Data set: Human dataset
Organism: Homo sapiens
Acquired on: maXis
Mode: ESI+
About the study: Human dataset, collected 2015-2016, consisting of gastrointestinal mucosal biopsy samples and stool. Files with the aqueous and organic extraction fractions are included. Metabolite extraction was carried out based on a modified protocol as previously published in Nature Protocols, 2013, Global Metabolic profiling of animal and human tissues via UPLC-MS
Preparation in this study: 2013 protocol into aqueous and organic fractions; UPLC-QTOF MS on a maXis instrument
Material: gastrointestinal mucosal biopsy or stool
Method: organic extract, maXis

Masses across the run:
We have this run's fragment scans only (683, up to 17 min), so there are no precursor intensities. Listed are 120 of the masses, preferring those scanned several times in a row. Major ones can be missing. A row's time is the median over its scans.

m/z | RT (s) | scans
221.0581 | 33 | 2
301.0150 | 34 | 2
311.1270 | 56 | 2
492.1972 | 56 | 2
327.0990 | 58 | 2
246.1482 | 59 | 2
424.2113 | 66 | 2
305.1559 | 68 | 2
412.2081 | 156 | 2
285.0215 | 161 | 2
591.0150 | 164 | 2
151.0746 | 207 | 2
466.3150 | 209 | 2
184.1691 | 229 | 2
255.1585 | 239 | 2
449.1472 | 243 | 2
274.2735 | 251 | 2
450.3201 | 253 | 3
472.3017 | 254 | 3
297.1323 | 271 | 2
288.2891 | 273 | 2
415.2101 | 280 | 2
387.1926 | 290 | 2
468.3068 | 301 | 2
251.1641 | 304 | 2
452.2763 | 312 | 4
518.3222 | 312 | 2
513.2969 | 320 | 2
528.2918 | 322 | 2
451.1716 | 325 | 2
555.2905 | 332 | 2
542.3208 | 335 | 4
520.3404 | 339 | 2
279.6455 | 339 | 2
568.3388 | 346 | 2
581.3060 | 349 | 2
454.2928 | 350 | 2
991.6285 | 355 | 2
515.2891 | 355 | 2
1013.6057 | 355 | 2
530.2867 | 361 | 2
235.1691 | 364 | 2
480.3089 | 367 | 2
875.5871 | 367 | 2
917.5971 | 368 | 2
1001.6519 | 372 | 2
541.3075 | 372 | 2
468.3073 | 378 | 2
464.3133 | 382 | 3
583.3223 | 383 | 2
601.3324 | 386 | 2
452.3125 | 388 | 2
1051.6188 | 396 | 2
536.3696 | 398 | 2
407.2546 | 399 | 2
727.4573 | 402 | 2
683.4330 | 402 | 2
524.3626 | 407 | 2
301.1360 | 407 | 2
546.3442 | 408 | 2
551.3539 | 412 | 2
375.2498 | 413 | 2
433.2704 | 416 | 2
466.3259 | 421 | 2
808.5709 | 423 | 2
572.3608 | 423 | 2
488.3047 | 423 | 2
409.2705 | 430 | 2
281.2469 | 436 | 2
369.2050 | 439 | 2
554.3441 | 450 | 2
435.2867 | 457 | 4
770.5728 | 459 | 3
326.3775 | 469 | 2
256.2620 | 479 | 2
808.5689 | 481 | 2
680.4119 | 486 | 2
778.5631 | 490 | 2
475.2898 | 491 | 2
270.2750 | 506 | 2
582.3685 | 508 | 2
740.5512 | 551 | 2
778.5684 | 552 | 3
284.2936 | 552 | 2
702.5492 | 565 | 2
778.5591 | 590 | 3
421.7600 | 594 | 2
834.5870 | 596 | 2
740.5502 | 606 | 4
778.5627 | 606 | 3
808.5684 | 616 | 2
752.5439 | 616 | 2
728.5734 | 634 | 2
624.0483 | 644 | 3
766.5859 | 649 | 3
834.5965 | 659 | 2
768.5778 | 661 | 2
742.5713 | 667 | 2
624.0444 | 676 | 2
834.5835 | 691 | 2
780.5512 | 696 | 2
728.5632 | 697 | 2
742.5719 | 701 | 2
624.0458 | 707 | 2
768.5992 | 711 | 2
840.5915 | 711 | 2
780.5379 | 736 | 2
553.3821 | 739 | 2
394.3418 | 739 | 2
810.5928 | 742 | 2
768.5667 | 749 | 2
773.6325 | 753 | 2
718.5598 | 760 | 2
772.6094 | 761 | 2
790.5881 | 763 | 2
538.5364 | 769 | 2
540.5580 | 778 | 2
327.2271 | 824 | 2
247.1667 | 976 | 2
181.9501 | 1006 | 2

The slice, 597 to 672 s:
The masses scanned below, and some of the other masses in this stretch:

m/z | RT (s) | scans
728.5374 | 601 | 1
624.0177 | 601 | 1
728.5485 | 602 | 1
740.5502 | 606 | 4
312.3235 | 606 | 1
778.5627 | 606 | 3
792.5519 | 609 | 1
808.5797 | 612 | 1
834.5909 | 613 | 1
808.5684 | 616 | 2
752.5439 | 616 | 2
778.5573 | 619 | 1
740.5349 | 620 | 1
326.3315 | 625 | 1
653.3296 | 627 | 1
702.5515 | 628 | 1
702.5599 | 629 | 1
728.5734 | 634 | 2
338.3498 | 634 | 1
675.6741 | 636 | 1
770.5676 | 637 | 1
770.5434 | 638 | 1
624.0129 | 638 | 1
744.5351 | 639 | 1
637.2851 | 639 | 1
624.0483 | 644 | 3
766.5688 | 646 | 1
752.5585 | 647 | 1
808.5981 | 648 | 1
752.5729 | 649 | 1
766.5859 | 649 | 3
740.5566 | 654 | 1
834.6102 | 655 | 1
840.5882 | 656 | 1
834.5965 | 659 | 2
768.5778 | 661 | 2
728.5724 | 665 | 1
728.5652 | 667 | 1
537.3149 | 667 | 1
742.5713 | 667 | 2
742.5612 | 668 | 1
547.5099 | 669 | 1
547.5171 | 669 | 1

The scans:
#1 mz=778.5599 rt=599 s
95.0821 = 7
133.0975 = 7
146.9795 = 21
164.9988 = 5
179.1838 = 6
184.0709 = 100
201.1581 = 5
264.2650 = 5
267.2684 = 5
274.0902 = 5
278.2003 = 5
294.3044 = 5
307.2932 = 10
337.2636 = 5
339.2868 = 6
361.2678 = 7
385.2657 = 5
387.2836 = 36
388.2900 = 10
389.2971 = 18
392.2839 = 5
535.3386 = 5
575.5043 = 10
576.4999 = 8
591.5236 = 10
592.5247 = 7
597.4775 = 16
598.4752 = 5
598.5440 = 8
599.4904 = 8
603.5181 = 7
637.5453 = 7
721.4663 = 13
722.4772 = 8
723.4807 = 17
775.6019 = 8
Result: Tentative composition C41H81NO10P+. This scan alone may not settle the call.
Assigned peaks: 146.9795 = C3HNO6+• | 267.2684 = C18H35O+ | 274.0902 = C11H16NO7+ | 339.2868 = C21H39O3+ | 535.3386 = C27H52O8P+ | 592.5247 = C37H70NO4+ | 603.5181 = C35H71O7+

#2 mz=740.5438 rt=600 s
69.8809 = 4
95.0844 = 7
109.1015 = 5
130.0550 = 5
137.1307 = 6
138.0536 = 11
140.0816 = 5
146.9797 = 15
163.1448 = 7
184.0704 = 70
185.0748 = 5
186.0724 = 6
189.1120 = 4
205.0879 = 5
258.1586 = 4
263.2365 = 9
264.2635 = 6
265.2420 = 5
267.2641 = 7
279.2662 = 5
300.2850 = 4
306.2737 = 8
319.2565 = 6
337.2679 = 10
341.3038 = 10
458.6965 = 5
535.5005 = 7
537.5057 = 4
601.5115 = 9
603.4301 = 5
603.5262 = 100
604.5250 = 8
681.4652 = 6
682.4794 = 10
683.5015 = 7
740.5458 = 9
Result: Low-mass fragments fit 109.1015 C8H13+, 95.0844 C7H11+. No confident formula. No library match.

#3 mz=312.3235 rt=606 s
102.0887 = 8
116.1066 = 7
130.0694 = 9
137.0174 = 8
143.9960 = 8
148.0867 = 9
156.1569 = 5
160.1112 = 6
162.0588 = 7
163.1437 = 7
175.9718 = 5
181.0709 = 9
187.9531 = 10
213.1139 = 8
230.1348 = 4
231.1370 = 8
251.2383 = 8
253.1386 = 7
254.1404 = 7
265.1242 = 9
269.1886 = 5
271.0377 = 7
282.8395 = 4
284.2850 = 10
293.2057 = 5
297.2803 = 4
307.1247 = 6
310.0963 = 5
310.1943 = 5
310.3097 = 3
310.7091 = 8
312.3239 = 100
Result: Tentative composition C20H42NO+. This scan alone may not settle the call.

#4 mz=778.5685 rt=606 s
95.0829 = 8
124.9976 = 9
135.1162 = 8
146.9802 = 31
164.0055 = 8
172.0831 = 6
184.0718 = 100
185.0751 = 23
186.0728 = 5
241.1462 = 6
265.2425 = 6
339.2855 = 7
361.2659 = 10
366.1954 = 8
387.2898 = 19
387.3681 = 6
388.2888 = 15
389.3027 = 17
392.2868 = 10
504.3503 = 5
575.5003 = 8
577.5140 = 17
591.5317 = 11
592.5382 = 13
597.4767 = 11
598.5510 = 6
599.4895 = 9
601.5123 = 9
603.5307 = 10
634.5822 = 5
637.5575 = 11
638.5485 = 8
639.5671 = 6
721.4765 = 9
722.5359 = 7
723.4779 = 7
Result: Low-mass fragments fit 135.1162 C10H15+. No confident formula. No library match.

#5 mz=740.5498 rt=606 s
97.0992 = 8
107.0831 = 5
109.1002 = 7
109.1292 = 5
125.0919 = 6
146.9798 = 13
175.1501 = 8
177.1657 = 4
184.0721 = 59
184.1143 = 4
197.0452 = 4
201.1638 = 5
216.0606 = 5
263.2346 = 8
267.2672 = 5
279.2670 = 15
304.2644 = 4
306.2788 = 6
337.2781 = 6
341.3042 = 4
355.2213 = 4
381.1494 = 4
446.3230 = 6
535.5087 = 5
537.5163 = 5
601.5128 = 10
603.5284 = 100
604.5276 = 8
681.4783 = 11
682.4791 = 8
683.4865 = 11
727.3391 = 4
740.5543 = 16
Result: Losses from the precursor: C3H9N to 681.4783. Low-mass fragments fit 109.1002 C8H13+. Ranked ion formulas (unconfirmed): C40H80NNaO7P+ 0.21. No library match.

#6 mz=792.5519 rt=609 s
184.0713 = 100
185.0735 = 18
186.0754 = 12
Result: Ion formula C45H79NO8P+; adduct and structure open. Likely class: Glycerophospholipids.

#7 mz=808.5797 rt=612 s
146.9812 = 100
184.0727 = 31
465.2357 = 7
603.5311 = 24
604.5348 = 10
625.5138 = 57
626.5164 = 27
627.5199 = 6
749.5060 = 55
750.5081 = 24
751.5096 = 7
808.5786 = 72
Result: Ion formula C44H84NNaO8P+; adduct and structure open. Likely class: Glycerophospholipids.
Assigned peaks: 146.9812 = C2H5NaO4P+ | 465.2357 = C23H39NaO6P+ | 749.5060 = C41H75NaO8P+ (loss of C3H9N) | 808.5786 = precursor

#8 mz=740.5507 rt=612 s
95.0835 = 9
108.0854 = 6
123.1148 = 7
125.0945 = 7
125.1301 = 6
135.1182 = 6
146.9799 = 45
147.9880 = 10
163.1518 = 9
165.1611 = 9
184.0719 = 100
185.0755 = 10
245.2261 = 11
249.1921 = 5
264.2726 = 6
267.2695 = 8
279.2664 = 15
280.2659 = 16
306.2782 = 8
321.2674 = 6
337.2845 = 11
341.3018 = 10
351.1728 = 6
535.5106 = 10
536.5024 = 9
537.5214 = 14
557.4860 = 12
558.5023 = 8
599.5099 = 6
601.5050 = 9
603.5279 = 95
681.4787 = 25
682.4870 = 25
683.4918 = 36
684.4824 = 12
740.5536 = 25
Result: Losses from the precursor: C3H9N to 681.4787. No confident formula. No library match.

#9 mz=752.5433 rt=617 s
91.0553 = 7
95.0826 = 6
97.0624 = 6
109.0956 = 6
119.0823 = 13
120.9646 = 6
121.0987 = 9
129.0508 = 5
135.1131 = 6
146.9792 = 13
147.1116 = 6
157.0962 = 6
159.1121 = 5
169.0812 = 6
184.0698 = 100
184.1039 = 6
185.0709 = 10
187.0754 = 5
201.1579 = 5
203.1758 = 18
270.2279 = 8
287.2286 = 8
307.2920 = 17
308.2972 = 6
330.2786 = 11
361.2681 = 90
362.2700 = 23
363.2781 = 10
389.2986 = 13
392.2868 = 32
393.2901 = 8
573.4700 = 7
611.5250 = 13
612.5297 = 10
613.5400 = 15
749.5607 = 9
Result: Losses from the precursor: C2H8NO4P to 611.5250. Low-mass fragments fit 147.1116 C6H15N2O2+. No confident formula. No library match.

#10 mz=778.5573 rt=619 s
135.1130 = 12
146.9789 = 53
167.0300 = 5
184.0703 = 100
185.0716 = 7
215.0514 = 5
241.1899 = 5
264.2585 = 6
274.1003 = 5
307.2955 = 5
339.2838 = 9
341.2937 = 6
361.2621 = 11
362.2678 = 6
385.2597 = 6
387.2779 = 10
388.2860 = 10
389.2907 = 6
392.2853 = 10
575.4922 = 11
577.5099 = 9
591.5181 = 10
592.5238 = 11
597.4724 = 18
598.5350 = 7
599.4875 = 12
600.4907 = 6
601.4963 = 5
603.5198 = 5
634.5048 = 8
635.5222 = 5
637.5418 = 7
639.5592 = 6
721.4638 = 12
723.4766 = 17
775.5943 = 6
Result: Tentative composition C41H81NO10P+.

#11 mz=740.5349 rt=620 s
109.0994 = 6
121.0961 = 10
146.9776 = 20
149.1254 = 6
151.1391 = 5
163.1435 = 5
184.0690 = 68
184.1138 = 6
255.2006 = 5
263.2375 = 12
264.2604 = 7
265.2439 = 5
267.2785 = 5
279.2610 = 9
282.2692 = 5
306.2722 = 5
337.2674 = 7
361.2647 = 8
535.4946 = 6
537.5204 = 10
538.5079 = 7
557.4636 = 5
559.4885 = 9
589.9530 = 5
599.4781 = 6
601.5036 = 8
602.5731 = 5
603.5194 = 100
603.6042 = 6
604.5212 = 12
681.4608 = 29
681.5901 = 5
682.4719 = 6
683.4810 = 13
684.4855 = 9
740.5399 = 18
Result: Losses from the precursor: C3H9N to 681.4608. Low-mass fragments fit 121.0961 C4H13N2O2+. No confident formula. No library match.

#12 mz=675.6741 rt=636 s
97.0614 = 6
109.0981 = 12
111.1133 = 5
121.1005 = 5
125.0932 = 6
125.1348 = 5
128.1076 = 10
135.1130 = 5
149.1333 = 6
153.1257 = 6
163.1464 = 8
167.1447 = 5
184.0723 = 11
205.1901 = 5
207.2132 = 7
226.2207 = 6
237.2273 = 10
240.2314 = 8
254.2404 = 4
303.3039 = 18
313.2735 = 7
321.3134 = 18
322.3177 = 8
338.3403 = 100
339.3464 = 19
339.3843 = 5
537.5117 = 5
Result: Ion formula C44H87N2O2+; adduct and structure open. Likely class: Fatty Acyls.
Assigned peaks: 121.1005 = C9H13+ | 135.1130 = C5H15N2O2+ | 153.1257 = C10H17O+ | 163.1464 = C12H19+ | 205.1901 = C10H25N2O2+ | 240.2314 = C15H30NO+ | 303.3039 = C22H39+ | 321.3134 = C22H41O+ | 338.3403 = C22H44NO+

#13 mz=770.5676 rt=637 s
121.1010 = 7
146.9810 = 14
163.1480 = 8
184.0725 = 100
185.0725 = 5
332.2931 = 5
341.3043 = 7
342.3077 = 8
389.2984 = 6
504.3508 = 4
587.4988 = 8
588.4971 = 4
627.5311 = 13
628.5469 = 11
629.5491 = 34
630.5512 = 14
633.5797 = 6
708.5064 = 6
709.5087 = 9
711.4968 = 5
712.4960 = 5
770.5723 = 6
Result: Ion formula C43H81NO8P+; adduct and structure open. Likely class: Glycerophospholipids.
Assigned peaks: 121.1010 = C9H13+ | 163.1480 = C12H19+ | 332.2931 = C22H38NO+ | 341.3043 = C21H41O3+ | 587.4988 = C38H67O4+ | 588.4971 = C37H66NO4+ | 627.5311 = C41H71O4+ | 629.5491 = C41H73O4+ | 633.5797 = C41H77O4+ | 709.5087 = C41H74O7P+ (loss of C2H7NO) | 711.4968 = C40H72O8P+ (loss of C3H9N) | 770.5723 = precursor

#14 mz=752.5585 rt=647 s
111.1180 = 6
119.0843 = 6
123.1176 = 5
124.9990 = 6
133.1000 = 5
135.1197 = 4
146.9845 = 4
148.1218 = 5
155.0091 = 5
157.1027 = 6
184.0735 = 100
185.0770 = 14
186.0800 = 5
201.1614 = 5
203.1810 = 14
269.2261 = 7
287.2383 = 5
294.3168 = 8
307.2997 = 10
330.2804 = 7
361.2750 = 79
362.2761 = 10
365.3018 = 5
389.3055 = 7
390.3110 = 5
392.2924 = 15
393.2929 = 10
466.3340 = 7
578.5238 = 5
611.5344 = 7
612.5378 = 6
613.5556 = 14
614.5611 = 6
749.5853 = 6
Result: Ion formula C43H79NO7P+; adduct and structure open. Likely class: Glycerophospholipids.
Assigned peaks: 119.0843 = C9H11+ | 124.9990 = C2H6O4P+ | 133.1000 = C10H13+ | 155.0091 = C3H8O5P+ | 201.1614 = C15H21+ | 269.2261 = C20H29+ | 307.2997 = C21H39O+ | 361.2750 = C26H35N+• | 365.3018 = C23H41O3+ | 611.5344 = C41H71O3+ | 613.5556 = C41H73O3+

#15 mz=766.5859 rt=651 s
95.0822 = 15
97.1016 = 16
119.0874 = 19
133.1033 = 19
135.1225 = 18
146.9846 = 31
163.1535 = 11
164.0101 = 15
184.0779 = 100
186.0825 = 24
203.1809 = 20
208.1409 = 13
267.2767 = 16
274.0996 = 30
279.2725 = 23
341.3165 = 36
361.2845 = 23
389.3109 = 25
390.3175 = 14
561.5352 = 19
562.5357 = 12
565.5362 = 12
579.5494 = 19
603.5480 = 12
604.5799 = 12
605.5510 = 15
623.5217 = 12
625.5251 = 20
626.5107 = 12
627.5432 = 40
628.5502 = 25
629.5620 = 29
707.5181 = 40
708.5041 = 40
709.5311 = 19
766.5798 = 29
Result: Low-mass fragments fit 163.1535 C6H19N4O+, 97.1016 C7H13+. No confident formula. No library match.

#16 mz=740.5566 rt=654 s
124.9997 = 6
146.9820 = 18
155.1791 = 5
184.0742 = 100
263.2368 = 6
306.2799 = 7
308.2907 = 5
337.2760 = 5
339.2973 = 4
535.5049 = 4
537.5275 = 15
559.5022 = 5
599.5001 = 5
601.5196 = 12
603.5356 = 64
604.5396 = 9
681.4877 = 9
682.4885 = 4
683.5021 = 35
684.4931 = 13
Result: Ion formula C42H79NO7P+; adduct and structure open. Likely class: Glycerophospholipids.
Assigned peaks: 124.9997 = C2H6O4P+ | 155.1791 = C11H23+ | 263.2368 = C18H31O+ | 535.5049 = C35H67O3+ | 537.5275 = C38H67N+• | 559.5022 = C37H67O3+ | 599.5001 = C39H67O4+ | 601.5196 = C39H69O4+ | 603.5356 = C39H71O4+ | 684.4931 = C38H71NO7P+ (loss of C4H8)
Possible structures for C42H80NO8P [M+H-H2O]+ (probability): PE-NMe(18:2(9Z,12Z)/18:0), CCCCCC=CCC=CCCCCCCCC(=O)OCC(COP(=O)(O)OCCNC)OC(=O)CCCCCCCCCCCCCCCCC: 0.08 | something else: 0.92

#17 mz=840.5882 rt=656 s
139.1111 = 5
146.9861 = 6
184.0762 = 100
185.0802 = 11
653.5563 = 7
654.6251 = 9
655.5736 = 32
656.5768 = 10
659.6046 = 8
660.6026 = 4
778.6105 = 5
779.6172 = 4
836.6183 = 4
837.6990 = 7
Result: Tentative composition C50H83NO7P+.

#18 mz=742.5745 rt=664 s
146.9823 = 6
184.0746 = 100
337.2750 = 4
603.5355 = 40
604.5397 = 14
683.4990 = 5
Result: Ion C42H81NO7P+, likely [M+H]+ of C42H80NO7P; structure open. Likely class: Glycerophospholipids.
Assigned peaks: 146.9823 = C4H4O4P+ | 603.5355 = C39H71O4+ | 683.4990 = C39H72O7P+ (loss of C3H9N)

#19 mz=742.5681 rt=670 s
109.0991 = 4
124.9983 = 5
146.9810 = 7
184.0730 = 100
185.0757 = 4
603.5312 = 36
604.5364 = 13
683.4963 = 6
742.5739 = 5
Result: Ion C42H81NO7P+, likely [M+H]+ of C42H80NO7P; structure open. Likely class: Glycerophospholipids.
Assigned peaks: 124.9983 = C2H6O4P+ | 603.5312 = C39H71O4+ | 683.4963 = C39H72O7P+ (loss of C3H9N) | 742.5739 = precursor

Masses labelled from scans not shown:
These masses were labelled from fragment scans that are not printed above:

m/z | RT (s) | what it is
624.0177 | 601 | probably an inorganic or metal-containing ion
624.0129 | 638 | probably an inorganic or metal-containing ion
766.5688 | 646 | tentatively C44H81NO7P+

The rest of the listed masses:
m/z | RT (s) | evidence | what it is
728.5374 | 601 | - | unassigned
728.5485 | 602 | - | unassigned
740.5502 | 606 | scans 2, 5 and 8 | unassigned
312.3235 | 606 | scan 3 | tentatively C20H42NO+
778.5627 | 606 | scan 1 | tentatively C41H81NO10P+
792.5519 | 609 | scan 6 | C45H79NO8P+
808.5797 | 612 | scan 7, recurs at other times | C44H84NNaO8P+ (perhaps background, or a peak's tail)
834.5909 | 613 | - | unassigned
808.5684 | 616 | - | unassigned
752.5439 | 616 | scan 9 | unassigned
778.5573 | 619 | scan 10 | tentatively C41H81NO10P+
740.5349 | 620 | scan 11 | unassigned
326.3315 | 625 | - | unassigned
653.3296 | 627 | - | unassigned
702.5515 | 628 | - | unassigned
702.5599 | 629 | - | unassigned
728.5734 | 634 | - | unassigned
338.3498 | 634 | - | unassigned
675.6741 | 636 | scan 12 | C44H87N2O2+
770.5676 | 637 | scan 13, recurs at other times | C43H81NO8P+ (perhaps background, or a peak's tail)
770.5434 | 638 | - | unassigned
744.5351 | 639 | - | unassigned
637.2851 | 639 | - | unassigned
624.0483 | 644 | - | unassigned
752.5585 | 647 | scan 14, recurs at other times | C43H79NO7P+ (perhaps background, or a peak's tail)
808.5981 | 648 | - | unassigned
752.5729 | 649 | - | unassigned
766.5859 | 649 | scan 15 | unassigned
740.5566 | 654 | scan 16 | C42H79NO7P+
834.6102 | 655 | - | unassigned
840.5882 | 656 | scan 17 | tentatively C50H83NO7P+
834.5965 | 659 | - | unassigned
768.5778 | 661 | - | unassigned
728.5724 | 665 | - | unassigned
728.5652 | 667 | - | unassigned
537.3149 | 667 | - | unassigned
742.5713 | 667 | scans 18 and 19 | probably C42H80NO7P [M+H]+
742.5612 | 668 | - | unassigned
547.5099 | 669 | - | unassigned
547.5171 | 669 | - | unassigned